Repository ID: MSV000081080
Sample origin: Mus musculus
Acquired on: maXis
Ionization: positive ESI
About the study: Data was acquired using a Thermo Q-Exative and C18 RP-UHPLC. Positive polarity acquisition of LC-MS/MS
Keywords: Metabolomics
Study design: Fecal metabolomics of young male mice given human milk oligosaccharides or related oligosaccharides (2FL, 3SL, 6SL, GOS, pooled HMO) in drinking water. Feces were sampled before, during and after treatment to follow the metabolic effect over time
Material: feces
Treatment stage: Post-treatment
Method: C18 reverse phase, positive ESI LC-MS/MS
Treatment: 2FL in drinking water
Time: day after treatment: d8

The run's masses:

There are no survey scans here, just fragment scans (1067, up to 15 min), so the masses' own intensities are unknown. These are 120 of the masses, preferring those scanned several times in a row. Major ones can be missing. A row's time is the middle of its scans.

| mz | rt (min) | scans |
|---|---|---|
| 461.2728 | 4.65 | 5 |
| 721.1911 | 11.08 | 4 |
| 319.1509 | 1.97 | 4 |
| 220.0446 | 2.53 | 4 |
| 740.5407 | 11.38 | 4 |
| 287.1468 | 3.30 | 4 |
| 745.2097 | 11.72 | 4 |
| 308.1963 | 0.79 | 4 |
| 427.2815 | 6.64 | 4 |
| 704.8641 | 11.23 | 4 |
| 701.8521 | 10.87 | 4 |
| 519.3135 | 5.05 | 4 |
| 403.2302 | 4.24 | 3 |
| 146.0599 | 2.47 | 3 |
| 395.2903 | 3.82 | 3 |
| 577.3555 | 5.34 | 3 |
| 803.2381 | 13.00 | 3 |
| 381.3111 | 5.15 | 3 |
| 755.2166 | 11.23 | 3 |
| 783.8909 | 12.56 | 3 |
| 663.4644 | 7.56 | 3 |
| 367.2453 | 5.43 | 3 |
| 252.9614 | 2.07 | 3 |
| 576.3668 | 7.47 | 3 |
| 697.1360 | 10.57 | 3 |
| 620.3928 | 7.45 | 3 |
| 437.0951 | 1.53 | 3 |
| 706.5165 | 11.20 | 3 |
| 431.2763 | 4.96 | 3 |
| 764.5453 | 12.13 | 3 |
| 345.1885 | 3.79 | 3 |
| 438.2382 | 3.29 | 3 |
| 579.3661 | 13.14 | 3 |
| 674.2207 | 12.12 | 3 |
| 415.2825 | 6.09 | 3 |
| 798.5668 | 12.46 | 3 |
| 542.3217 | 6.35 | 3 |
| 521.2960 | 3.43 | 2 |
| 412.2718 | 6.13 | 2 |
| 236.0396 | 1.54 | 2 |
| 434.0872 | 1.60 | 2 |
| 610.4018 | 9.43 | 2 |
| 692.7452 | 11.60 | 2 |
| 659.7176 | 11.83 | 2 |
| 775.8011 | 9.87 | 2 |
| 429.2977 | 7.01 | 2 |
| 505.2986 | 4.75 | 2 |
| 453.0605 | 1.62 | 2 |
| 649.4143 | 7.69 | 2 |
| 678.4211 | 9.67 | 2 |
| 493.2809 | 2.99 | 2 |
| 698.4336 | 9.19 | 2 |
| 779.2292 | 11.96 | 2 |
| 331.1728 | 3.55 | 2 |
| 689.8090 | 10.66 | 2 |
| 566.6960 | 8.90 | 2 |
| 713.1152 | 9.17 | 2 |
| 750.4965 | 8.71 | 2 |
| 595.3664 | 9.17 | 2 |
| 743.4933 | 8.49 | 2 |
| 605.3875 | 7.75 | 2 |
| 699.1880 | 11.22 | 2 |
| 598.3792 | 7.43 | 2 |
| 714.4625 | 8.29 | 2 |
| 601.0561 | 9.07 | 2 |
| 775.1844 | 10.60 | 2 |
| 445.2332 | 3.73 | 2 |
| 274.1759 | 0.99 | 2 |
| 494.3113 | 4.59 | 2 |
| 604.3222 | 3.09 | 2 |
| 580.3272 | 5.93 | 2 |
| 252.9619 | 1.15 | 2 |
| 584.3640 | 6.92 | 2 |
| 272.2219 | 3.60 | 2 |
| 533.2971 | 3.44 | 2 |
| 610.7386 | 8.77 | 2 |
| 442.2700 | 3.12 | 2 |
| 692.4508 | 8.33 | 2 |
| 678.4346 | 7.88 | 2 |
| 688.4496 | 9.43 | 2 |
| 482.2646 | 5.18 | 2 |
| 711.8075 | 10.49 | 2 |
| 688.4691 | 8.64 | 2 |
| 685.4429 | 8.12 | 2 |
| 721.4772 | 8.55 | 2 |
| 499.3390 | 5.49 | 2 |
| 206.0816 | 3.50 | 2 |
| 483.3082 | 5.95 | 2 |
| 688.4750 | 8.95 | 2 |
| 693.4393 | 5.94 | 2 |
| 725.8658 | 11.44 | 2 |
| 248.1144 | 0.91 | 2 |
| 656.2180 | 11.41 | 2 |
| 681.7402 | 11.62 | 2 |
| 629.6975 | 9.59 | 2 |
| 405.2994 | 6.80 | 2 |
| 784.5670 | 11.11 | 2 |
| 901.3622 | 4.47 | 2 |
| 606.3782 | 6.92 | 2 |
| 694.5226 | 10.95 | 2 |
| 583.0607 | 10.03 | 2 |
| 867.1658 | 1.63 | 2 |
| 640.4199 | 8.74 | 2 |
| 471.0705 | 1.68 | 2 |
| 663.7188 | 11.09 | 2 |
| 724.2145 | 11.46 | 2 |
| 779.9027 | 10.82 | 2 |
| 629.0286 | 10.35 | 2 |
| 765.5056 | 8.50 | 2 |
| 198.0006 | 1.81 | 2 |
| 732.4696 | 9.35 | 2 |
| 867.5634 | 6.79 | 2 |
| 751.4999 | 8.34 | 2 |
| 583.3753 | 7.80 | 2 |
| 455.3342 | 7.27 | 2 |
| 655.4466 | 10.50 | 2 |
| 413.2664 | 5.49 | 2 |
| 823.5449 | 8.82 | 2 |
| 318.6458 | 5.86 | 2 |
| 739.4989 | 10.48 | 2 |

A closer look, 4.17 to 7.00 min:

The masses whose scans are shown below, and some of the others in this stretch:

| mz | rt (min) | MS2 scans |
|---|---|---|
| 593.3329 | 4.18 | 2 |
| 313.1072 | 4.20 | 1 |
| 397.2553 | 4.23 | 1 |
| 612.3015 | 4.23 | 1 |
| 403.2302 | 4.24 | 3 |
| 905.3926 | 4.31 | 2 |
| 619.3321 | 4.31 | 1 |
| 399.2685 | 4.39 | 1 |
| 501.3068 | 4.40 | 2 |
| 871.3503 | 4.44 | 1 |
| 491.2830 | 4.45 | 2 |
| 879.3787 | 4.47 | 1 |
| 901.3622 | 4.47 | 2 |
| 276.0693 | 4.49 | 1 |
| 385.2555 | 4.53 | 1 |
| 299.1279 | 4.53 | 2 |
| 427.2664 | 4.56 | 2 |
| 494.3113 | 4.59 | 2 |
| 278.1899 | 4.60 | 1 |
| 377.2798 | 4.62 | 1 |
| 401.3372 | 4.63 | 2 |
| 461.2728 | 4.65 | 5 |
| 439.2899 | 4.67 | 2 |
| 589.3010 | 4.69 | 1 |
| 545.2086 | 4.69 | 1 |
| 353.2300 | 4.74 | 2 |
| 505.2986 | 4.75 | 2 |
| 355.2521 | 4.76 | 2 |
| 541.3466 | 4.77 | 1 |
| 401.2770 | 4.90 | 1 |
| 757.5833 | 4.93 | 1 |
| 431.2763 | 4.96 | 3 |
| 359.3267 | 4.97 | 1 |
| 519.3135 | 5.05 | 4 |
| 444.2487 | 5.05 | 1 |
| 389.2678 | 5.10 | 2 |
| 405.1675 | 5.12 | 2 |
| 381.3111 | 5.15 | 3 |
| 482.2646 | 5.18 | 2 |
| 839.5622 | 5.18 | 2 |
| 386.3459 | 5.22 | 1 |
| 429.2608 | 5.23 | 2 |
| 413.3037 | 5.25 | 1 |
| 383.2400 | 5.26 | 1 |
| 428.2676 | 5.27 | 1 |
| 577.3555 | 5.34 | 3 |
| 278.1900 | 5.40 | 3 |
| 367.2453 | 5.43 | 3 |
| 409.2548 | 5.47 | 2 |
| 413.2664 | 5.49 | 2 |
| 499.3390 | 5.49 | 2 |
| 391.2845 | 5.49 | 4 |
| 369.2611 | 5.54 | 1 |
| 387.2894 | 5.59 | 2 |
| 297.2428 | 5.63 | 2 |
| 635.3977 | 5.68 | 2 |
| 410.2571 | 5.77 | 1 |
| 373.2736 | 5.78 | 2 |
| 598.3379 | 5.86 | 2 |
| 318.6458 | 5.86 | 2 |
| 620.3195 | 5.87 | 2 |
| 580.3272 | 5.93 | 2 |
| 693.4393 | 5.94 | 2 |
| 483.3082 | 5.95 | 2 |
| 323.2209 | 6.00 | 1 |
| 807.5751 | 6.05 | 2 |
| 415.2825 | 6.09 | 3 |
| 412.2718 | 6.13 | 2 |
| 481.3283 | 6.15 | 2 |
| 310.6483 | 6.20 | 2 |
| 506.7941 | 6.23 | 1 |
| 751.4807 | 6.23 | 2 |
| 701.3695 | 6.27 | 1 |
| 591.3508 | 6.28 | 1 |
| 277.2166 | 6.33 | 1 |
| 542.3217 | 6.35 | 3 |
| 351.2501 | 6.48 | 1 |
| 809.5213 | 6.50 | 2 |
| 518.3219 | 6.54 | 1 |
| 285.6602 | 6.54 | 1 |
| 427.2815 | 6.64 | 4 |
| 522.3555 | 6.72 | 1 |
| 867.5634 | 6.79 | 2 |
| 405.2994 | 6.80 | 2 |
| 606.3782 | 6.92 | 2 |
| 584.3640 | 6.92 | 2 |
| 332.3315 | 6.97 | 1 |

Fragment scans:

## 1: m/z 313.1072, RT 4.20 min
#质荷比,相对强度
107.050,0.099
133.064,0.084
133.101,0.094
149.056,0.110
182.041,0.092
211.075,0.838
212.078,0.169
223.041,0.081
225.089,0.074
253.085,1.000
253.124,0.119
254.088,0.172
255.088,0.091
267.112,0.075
Likely formula C18H16O5 ([M+H]+, ion C18H17O5+). (p = 0.78).
Fragment ions:
- 107.050: C7H7O+
- 133.064: C9H9O+
- 133.101: C10H13+
- 211.075: C14H11O2+
- 253.085: C16H13O3+ loss of C2H4O2

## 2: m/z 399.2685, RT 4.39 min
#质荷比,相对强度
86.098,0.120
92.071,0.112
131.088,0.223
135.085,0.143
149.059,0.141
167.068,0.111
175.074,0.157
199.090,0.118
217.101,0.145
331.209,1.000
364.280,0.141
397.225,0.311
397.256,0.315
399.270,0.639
Fragments with one fitting formula: 92.071 C3H10NO2+.

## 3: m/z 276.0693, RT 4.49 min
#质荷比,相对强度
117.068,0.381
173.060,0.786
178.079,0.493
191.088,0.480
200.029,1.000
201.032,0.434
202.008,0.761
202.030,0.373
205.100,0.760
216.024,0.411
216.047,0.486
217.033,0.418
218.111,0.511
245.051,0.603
Best ion formula, uncertain: C14H14NO3S+. This scan alone may not settle the call. (p = 0.87).
Fragment ions:
- 173.060: C11H9O2+
- 216.047: C12H10NOS+ loss of C2H4O2
- 217.033: C12H9O2S+ loss of C2H5NO

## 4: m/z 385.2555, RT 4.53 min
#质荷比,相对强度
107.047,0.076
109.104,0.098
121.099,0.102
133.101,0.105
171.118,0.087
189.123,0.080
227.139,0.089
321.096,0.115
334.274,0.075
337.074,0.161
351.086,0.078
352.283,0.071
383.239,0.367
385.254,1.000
Fragments with one fitting formula: 133.101 C10H13+.

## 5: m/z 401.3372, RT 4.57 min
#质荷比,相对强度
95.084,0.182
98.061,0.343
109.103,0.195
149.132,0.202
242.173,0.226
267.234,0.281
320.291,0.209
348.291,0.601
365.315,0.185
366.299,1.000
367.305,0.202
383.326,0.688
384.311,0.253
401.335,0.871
Likely formula C22H44N2O4 ([M+H]+, ion C22H45N2O4+). (p = 0.92).
Fragment ions:
- 98.061: C5H8NO+
- 149.132: C11H17+
- 242.173: C13H24NO3+
- 348.291: C22H38NO2+ loss of 2 H2O + NH3
- 365.315: C22H41N2O2+ loss of 2 H2O
- 366.299: C22H40NO3+ loss of H2O + NH3
- 383.326: C22H43N2O3+ loss of H2O
- 384.311: C22H42NO4+ loss of NH3
- 401.335: precursor

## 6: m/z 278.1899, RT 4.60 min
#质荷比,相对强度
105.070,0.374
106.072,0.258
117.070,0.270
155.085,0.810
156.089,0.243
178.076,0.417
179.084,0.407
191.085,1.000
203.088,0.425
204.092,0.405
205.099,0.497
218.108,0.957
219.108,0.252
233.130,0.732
Ion formula C20H24N+; adduct and structure open. Some main peaks are unassigned, so the spectrum may be mixed.

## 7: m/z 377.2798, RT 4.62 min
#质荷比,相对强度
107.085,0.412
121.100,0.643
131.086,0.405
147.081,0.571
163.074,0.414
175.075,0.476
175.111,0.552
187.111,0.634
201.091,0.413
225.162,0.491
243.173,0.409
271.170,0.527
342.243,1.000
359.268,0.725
Best ion formula, uncertain: C22H37N2O3+. (p = 0.75).
Fragment ions:
- 107.085: C8H11+
- 131.086: C10H11+
- 147.081: C10H11O+
- 163.074: C10H11O2+
- 175.075: C11H11O2+
- 175.111: C12H15O+
- 187.111: C13H15O+
- 201.091: C13H13O2+
- 243.173: C17H23O+
- 342.243: C22H32NO2+ loss of H2O + NH3
- 359.268: C22H35N2O2+ loss of H2O

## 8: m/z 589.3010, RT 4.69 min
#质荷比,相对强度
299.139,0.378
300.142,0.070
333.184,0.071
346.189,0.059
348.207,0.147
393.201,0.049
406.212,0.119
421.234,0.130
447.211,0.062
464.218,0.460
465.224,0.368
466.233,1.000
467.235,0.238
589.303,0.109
Likely formula C33H40N4O6 ([M+H]+, ion C33H41N4O6+). (p = 0.85). Likely class: Tetrapyrroles and derivatives.
Fragment ions:
- 299.139: C17H19N2O3+
- 333.184: C23H25O2+
- 348.207: C22H26N3O+
- 393.201: C20H29N2O6+
- 406.212: C24H28N3O3+
- 465.224: C28H33O6+
- 466.233: C26H32N3O5+
- 589.303: precursor
Candidates for C33H40N4O6 [M+H]+, with the chance of each:
- CC=C1C(=CC2=NC(=Cc3[nH]c(CC4NC(=O)C(CC)=C4C)c(C)c3CCC(=O)O)C(CCC(=O)O)=C2C)NC(=O)C1C (in silico), p=0.13
- something else, p=0.87

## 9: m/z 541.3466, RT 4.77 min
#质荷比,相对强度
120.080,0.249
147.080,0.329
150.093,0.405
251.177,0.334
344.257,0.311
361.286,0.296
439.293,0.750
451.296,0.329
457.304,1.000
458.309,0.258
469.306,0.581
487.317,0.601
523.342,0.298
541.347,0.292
Likely formula C28H48N2O8 ([M+H]+, ion C28H49N2O8+). (p = 0.70).
Fragment ions:
- 120.080: C8H10N+
- 147.080: C10H11O+
- 150.093: C9H12NO+
- 251.177: C14H23N2O2+
- 344.257: C22H34NO2+
- 361.286: C22H37N2O2+
- 451.296: C28H39N2O3+
- 457.304: C27H41N2O4+
- 469.306: C28H41N2O4+
- 487.317: C28H43N2O5+ loss of 3 H2O
- 541.347: precursor

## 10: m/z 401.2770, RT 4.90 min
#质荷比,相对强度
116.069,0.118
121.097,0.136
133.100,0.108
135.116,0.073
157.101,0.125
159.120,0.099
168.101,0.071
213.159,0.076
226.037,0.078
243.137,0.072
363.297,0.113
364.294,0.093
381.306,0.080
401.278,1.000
Best ion formula, uncertain: C22H38N2NaO3+. This ion alone may not settle the call. (p = 0.52).
Fragment ions:
- 116.069: C5H10NO2+
- 121.097: C4H13N2O2+
- 135.116: C10H15+
- 157.101: C12H13+
- 168.101: C9H14NO2+
- 243.137: C14H20NaO2+
- 401.278: precursor

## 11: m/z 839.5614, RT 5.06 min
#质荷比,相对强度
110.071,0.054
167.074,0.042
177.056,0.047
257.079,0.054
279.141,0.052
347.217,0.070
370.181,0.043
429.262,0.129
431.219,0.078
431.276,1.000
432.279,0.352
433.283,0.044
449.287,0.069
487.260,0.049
Best ion formula, uncertain: C48H80NaO10+. (p = 0.80).
Fragment ions:
- 347.217: C19H32NaO4+

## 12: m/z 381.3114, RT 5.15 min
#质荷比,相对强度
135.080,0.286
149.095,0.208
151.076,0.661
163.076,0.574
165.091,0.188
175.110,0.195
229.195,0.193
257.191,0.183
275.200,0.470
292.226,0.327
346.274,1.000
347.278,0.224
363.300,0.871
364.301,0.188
Best ion formula, uncertain: C22H41N2O3+. (p = 0.55).
Fragment ions:
- 135.080: C9H11O+
- 149.095: C10H13O+
- 151.076: C9H11O2+
- 163.076: C10H11O2+
- 165.091: C10H13O2+
- 175.110: C12H15O+
- 292.226: C18H30NO2+ loss of C4H11NO
- 346.274: C22H36NO2+ loss of H2O + NH3
- 363.300: C22H39N2O2+ loss of H2O

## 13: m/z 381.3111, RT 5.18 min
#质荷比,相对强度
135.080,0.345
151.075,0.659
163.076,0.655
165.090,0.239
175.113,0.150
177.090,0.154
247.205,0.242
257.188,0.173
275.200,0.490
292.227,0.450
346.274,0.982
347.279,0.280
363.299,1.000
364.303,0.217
Best ion formula, uncertain: C22H41N2O3+. (p = 0.55).
Fragment ions:
- 135.080: C9H11O+
- 151.075: C9H11O2+
- 163.076: C10H11O2+
- 165.090: C10H13O2+
- 175.113: C12H15O+
- 177.090: C11H13O2+
- 247.205: C17H27O+
- 292.227: C18H30NO2+ loss of C4H11NO
- 346.274: C22H36NO2+ loss of H2O + NH3
- 363.299: C22H39N2O2+ loss of H2O

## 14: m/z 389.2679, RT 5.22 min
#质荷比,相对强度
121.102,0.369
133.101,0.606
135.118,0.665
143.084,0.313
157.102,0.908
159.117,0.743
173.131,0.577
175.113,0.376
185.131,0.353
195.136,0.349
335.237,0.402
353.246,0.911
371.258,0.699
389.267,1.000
Level 3: C24H36O4 | [M+H]+ | C1CC2C3CC(=O)C4CC(=O)CCC4(C)C3CCC2(C)C1C(C)CCC(=O)O or isomer.
Fragment ions:
- 121.102: C9H13+
- 133.101: C10H13+
- 135.118: C10H15+
- 143.084: C11H11+
- 157.102: C12H13+
- 159.117: C12H15+
- 173.131: C13H17+
- 175.113: C12H15O+
- 335.237: C24H31O+ loss of 3 H2O
- 353.246: C24H33O2+ loss of 2 H2O
- 371.258: C24H35O3+ loss of H2O
- 389.267: precursor

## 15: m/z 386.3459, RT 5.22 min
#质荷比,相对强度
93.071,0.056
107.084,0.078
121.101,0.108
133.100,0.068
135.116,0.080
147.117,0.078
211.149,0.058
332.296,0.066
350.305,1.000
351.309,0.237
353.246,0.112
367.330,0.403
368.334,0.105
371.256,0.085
Best ion formula, uncertain: C22H45N2O3+. The selected precursor is its M+1 isotope peak. (p = 0.65)

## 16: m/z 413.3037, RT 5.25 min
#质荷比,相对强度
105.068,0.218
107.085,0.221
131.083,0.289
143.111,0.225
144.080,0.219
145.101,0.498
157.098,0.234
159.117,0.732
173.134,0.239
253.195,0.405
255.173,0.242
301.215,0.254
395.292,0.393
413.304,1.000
Ion formula C27H41O3+; adduct and structure open.

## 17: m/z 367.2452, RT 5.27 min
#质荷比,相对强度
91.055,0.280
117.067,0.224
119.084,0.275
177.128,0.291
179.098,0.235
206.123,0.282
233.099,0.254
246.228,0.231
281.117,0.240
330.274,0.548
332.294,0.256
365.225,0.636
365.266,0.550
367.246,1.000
Fragments with one fitting formula: 91.055 C7H7+. Commonly read as 91.055 (benzyl or tropylium), though other structures fit.

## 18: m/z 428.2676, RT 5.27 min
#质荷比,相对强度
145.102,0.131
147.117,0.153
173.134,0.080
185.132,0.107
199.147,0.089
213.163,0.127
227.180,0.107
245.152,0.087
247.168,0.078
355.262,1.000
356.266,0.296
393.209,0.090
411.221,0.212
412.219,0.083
Fragments with one fitting formula: 147.117 C11H15+, 145.102 C11H13+.

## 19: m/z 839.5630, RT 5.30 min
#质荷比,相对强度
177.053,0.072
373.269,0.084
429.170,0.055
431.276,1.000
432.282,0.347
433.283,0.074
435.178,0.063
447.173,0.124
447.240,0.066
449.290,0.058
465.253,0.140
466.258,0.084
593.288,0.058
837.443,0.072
Ion formula C48H80NaO10+; adduct and structure open. (p = 1.00).
Fragment ions:
- 177.053: C8H10NaO3+
- 373.269: C22H38NaO3+
- 447.240: C25H35O7+

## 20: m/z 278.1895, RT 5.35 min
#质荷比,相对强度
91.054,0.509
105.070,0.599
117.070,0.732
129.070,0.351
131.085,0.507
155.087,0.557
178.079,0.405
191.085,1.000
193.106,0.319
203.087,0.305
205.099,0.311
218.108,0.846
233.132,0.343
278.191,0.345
Ion formula C20H24N+; adduct and structure open.

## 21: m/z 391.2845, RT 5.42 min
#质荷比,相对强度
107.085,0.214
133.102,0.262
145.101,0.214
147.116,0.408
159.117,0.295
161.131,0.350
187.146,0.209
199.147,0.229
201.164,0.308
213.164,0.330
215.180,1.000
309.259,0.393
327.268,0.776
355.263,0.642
Putatively 12-Ketolithocholic acid (C24H38O4, [M+H]+): CC(CCC(=O)O)C1CCC2C3CCC4CC(O)CCC4(C)C3CC(=O)C12C. Class: Lipids and lipid-like molecules / Steroids and steroid derivatives.
Fragment ions:
- 107.085: C8H11+
- 133.102: C10H13+
- 145.101: C11H13+
- 147.116: C11H15+
- 159.117: C12H15+
- 161.131: C12H17+
- 199.147: C15H19+
- 201.164: C15H21+
- 213.164: C16H21+
- 215.180: C16H23+
- 309.259: C23H33+
- 327.268: C23H35O+ loss of CH2O2 + H2O
- 355.263: C24H35O2+ loss of 2 H2O

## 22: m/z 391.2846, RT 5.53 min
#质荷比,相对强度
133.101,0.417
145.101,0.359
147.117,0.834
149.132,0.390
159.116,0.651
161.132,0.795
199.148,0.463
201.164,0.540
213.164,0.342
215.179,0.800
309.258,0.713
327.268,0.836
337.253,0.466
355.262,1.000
[M+H]+, C24H38O4, CC(CCC(=O)O)C1CCC2C3CCC4CC(O)CCC4(C)C3CC(=O)C12C, 12-Ketolithocholic acid [level 2]. (Lipids and lipid-like molecules > Steroids and steroid derivatives).
Fragment ions:
- 133.101: C10H13+
- 145.101: C11H13+
- 147.117: C11H15+
- 149.132: C11H17+
- 159.116: C12H15+
- 161.132: C12H17+
- 199.148: C15H19+
- 201.164: C15H21+
- 213.164: C16H21+
- 215.179: C16H23+
- 309.258: C23H33+
- 327.268: C23H35O+ loss of CH2O2 + H2O
- 337.253: C24H33O+ loss of 3 H2O
- 355.262: C24H35O2+ loss of 2 H2O

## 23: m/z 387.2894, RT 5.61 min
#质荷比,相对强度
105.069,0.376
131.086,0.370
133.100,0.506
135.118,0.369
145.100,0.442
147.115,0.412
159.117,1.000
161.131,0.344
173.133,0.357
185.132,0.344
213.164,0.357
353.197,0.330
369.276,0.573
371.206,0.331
Ion formula C25H39O3+; adduct and structure open. (p = 1.00). Likely class: Steroids and steroid derivatives.
Fragment ions:
- 105.069: C8H9+
- 131.086: C10H11+
- 133.100: C10H13+
- 135.118: C10H15+
- 145.100: C11H13+
- 159.117: C12H15+
- 161.131: C12H17+
- 173.133: C13H17+
- 185.132: C14H17+
- 213.164: C16H21+
- 369.276: C25H37O2+ loss of H2O

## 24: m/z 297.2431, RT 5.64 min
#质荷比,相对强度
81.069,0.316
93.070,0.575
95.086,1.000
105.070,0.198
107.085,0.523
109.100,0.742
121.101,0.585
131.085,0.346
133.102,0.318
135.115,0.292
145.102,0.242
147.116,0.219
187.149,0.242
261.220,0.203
Ion formula C18H33O3+; adduct and structure open. (p = 0.99).
Fragment ions:
- 81.069: C6H9+
- 93.070: C7H9+
- 95.086: C7H11+
- 105.070: C8H9+
- 107.085: C8H11+
- 109.100: C8H13+
- 121.101: C9H13+
- 131.085: C10H11+
- 133.102: C10H13+
- 145.102: C11H13+
- 147.116: C11H15+
- 261.220: C18H29O+ loss of 2 H2O

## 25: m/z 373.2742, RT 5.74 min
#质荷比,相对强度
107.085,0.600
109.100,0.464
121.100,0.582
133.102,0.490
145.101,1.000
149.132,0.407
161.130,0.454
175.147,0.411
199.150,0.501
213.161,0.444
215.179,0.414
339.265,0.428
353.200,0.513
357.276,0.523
Ion formula C24H37O3+; adduct and structure open. (p = 0.99). Likely class: Steroids and steroid derivatives.
Fragment ions:
- 107.085: C8H11+
- 109.100: C8H13+
- 121.100: C9H13+
- 133.102: C10H13+
- 145.101: C11H13+
- 149.132: C11H17+
- 175.147: C13H19+
- 215.179: C16H23+
Candidates, with the chance of each:
- 12-Ketolithocholic acid, CC(CCC(=O)O)C1CCC2C3CCC4CC(O)CCC4(C)C3CC(=O)C12C as [M+H-H2O]+, p=0.06
- CC(C=CC(=O)O)C1CCC2C3CCC4CCCCC4(C)C3CC(=O)C12C as [M+H]+, p=0.05
- something else, p=0.89

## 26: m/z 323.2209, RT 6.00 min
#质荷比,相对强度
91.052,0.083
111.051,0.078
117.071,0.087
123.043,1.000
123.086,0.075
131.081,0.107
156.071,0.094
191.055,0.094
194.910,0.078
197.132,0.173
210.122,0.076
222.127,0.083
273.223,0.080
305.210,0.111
Likely formula C19H30O4 ([M+H]+, ion C19H31O4+). (p = 0.75).
Fragment ions:
- 117.071: C9H9+
- 123.043: C7H7O2+
- 305.210: C19H29O3+ loss of H2O
Candidates for C19H30O4 [M+H]+, with the chance of each:
- 1-(3,5-dihydroxyphenyl)-12-hydroxytridecan-2-one, CC(O)CCCCCCCCCC(=O)Cc1cc(O)cc(O)c1, p=0.07
- 13-(3,5-dihydroxyphenyl)-12-hydroxytridecan-6-one, CCCCCC(=O)CCCCCC(O)Cc1cc(O)cc(O)c1, p=0.04
- something else, p=0.89

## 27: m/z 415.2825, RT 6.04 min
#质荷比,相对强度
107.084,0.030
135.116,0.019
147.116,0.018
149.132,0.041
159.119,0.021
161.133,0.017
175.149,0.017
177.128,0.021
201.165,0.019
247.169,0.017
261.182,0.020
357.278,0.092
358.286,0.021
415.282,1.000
Ion formula C24H40NaO4+; adduct and structure open. (p = 1.00). Likely class: Steroids and steroid derivatives.
Fragment ions:
- 135.116: C10H15+
- 147.116: C11H15+
- 149.132: C11H17+
- 161.133: C12H17+
- 175.149: C13H19+
- 177.128: C12H17O+
- 201.165: C15H21+
- 247.169: C16H23O2+
- 261.182: C15H26NaO2+
- 415.282: precursor

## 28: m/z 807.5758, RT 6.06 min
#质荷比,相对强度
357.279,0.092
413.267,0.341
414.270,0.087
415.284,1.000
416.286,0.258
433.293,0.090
Ion formula C48H80NaO8+; adduct and structure open. (p = 1.00) Likely class: Steroids and steroid derivatives.

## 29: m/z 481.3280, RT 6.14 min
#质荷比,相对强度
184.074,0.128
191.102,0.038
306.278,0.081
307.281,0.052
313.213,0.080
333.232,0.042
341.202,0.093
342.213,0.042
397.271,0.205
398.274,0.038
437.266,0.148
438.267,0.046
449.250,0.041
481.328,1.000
No annotation.

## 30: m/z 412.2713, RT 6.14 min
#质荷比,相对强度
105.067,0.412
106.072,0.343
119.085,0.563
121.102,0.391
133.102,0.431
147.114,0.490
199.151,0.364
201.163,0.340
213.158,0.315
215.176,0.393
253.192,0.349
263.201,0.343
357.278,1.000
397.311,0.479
Fragments with one fitting formula: 133.102 C10H13+, 121.102 C9H13+, 119.085 C9H11+.

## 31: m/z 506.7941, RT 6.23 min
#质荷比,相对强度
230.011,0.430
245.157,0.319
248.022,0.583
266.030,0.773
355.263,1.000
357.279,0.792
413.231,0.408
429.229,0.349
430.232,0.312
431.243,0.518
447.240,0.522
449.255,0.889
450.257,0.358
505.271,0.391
Unknown.

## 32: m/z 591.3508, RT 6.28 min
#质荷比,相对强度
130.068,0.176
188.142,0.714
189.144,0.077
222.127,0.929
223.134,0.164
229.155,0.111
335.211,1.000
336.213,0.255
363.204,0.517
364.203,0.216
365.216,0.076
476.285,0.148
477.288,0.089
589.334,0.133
Best ion formula, uncertain: C34H47N4O5+. (p = 0.63).
Fragment ions:
- 188.142: C13H18N+
- 222.127: C16H16N+
- 223.134: C13H19O3+
- 229.155: C11H21N2O3+
- 335.211: C22H27N2O+
- 364.203: C22H26N3O2+
- 365.216: C18H29N4O4+

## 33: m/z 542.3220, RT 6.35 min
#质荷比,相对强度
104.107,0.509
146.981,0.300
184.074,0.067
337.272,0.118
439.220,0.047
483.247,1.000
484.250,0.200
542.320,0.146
Likely formula C26H50NO7P ([M+Na]+, ion C26H50NNaO7P+). (p = 0.98). Likely class: Glycerophospholipids.
Fragment ions:
- 104.107: C5H14NO+
- 146.981: C2H5NaO4P+
- 439.220: C21H37NaO6P+
- 483.247: C23H41NaO7P+ loss of C3H9N
- 542.320: precursor

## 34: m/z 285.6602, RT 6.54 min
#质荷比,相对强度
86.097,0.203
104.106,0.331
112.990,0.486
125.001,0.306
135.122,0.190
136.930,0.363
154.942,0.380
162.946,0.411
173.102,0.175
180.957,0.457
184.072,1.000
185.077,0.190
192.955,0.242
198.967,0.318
No confident match or formula.

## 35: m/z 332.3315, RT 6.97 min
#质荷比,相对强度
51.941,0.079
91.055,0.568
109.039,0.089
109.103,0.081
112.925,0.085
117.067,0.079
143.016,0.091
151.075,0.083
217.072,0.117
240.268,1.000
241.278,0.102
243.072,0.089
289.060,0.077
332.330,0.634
Tentatively Benzyl-dimethyl-tetradecylammonium, CCCCCCCCCCCCCC[N+](C)(C)Cc1ccccc1 or a related isomer (C23H42N, [M]+). (p = 0.56). Likely class: Benzene and substituted derivatives.
Fragment ions:
- 91.055: C7H7+
- 240.268: C16H34N+ loss of C7H8
- 332.330: precursor

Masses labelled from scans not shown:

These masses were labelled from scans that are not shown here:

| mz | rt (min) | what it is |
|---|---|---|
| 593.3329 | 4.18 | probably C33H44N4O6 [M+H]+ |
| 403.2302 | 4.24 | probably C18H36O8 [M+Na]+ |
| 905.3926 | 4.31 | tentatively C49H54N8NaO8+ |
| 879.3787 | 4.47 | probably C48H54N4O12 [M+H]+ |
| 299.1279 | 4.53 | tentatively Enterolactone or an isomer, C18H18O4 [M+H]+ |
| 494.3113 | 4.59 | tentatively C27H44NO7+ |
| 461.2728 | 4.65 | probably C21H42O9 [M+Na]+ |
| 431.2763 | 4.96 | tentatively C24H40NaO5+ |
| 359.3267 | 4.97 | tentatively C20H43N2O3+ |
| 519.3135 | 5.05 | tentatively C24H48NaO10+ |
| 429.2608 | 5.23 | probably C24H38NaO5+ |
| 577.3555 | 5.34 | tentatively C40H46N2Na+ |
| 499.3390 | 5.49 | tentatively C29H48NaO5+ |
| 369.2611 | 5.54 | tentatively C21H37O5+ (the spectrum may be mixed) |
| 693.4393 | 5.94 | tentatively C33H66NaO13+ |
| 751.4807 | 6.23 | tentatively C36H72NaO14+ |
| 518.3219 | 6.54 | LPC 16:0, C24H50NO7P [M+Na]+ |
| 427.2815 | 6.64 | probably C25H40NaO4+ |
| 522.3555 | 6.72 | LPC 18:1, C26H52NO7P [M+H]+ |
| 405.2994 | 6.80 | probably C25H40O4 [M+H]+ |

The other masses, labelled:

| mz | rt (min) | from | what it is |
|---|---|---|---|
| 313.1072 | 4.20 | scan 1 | probably C18H16O5 [M+H]+ |
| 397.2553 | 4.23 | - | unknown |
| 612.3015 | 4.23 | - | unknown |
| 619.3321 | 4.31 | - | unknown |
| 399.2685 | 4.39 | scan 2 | unknown |
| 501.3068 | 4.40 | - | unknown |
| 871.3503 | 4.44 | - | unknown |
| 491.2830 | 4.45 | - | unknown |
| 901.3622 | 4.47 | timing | probably [M+Na]+ of the molecule that gives 879.3787 (C48H54N4O12) |
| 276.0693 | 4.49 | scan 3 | tentatively C14H14NO3S+ |
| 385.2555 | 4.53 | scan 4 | unknown |
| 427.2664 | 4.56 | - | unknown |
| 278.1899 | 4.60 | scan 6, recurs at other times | probably C20H24N+ (the spectrum may be mixed) (perhaps background, or a peak's tail) |
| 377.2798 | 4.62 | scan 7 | tentatively C22H37N2O3+ |
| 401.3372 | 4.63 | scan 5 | probably C22H44N2O4 [M+H]+ |
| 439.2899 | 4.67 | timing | probably [M+K]+ of the molecule that gives 401.3372 (C22H44N2O4) |
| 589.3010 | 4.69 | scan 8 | probably C33H40N4O6 [M+H]+ |
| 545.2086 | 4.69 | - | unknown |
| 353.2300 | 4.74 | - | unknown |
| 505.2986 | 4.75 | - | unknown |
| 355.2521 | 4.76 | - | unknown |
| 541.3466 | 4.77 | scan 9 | probably C28H48N2O8 [M+H]+ |
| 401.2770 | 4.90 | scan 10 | tentatively C22H38N2NaO3+ |
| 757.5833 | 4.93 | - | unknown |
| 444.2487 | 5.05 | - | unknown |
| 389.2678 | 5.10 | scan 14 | tentatively CC(CCC(=O)O)C1CCC2C3CC(=O)C4CC(=O)CCC4(C)C3CCC12C or an isomer, C24H36O4 [M+H]+ |
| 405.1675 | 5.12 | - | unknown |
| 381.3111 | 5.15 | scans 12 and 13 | tentatively C22H41N2O3+ |
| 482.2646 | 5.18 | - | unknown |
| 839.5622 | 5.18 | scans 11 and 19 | tentatively C48H80NaO10+ |
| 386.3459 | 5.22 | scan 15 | perhaps an isotope peak of C22H45N2O3+ |
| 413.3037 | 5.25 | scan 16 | probably C27H41O3+ |
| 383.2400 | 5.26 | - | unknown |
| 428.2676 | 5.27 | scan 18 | unknown |
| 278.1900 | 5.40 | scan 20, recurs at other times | probably C20H24N+ (perhaps background, or a peak's tail) |
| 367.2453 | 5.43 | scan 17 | unknown |
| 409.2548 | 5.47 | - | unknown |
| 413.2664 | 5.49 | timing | probably [M+Na]+ of the molecule that gives 391.2845 (putatively 12-Ketolithocholic acid) |
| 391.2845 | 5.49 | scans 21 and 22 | putatively 12-Ketolithocholic acid, C24H38O4 [M+H]+ |
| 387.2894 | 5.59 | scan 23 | C25H39O3+ |
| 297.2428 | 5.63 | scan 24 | C18H33O3+ |
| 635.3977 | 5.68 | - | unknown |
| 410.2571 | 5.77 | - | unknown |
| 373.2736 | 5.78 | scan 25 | C24H37O3+ |
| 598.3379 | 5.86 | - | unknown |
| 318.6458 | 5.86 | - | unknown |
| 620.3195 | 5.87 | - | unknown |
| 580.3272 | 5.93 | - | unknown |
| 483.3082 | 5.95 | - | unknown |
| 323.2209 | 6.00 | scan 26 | probably C19H30O4 [M+H]+ |
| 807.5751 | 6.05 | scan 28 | C48H80NaO8+ |
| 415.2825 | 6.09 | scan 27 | C24H40NaO4+ |
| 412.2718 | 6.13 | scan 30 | unknown |
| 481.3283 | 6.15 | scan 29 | unknown |
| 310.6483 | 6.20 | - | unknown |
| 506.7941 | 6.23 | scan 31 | unknown |
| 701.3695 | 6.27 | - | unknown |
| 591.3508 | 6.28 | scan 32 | tentatively C34H47N4O5+ |
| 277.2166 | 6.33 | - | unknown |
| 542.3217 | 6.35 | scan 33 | probably C26H50NO7P [M+Na]+ |
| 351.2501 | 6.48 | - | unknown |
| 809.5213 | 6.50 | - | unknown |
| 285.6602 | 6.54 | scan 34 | unknown |
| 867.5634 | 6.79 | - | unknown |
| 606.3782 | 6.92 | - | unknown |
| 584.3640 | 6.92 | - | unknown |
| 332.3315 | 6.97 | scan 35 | tentatively Benzyl-dimethyl-tetradecylammonium or an isomer, C23H42N [M]+, usually a lab contaminant |

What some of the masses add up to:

- At 4.47 min, 2 masses probably come from one molecule, C48H54N4O12: 879.3787 [M+H]+ and 901.3622 [M+Na]+.
- At 4.63 min, 2 masses probably come from one molecule, C22H44N2O4: 401.3372 [M+H]+ and 439.2899 [M+K]+.
- At 5.49 min, 2 masses probably come from one molecule, putatively 12-Ketolithocholic acid (C24H38O4): 391.2845 [M+H]+ and 413.2664 [M+Na]+.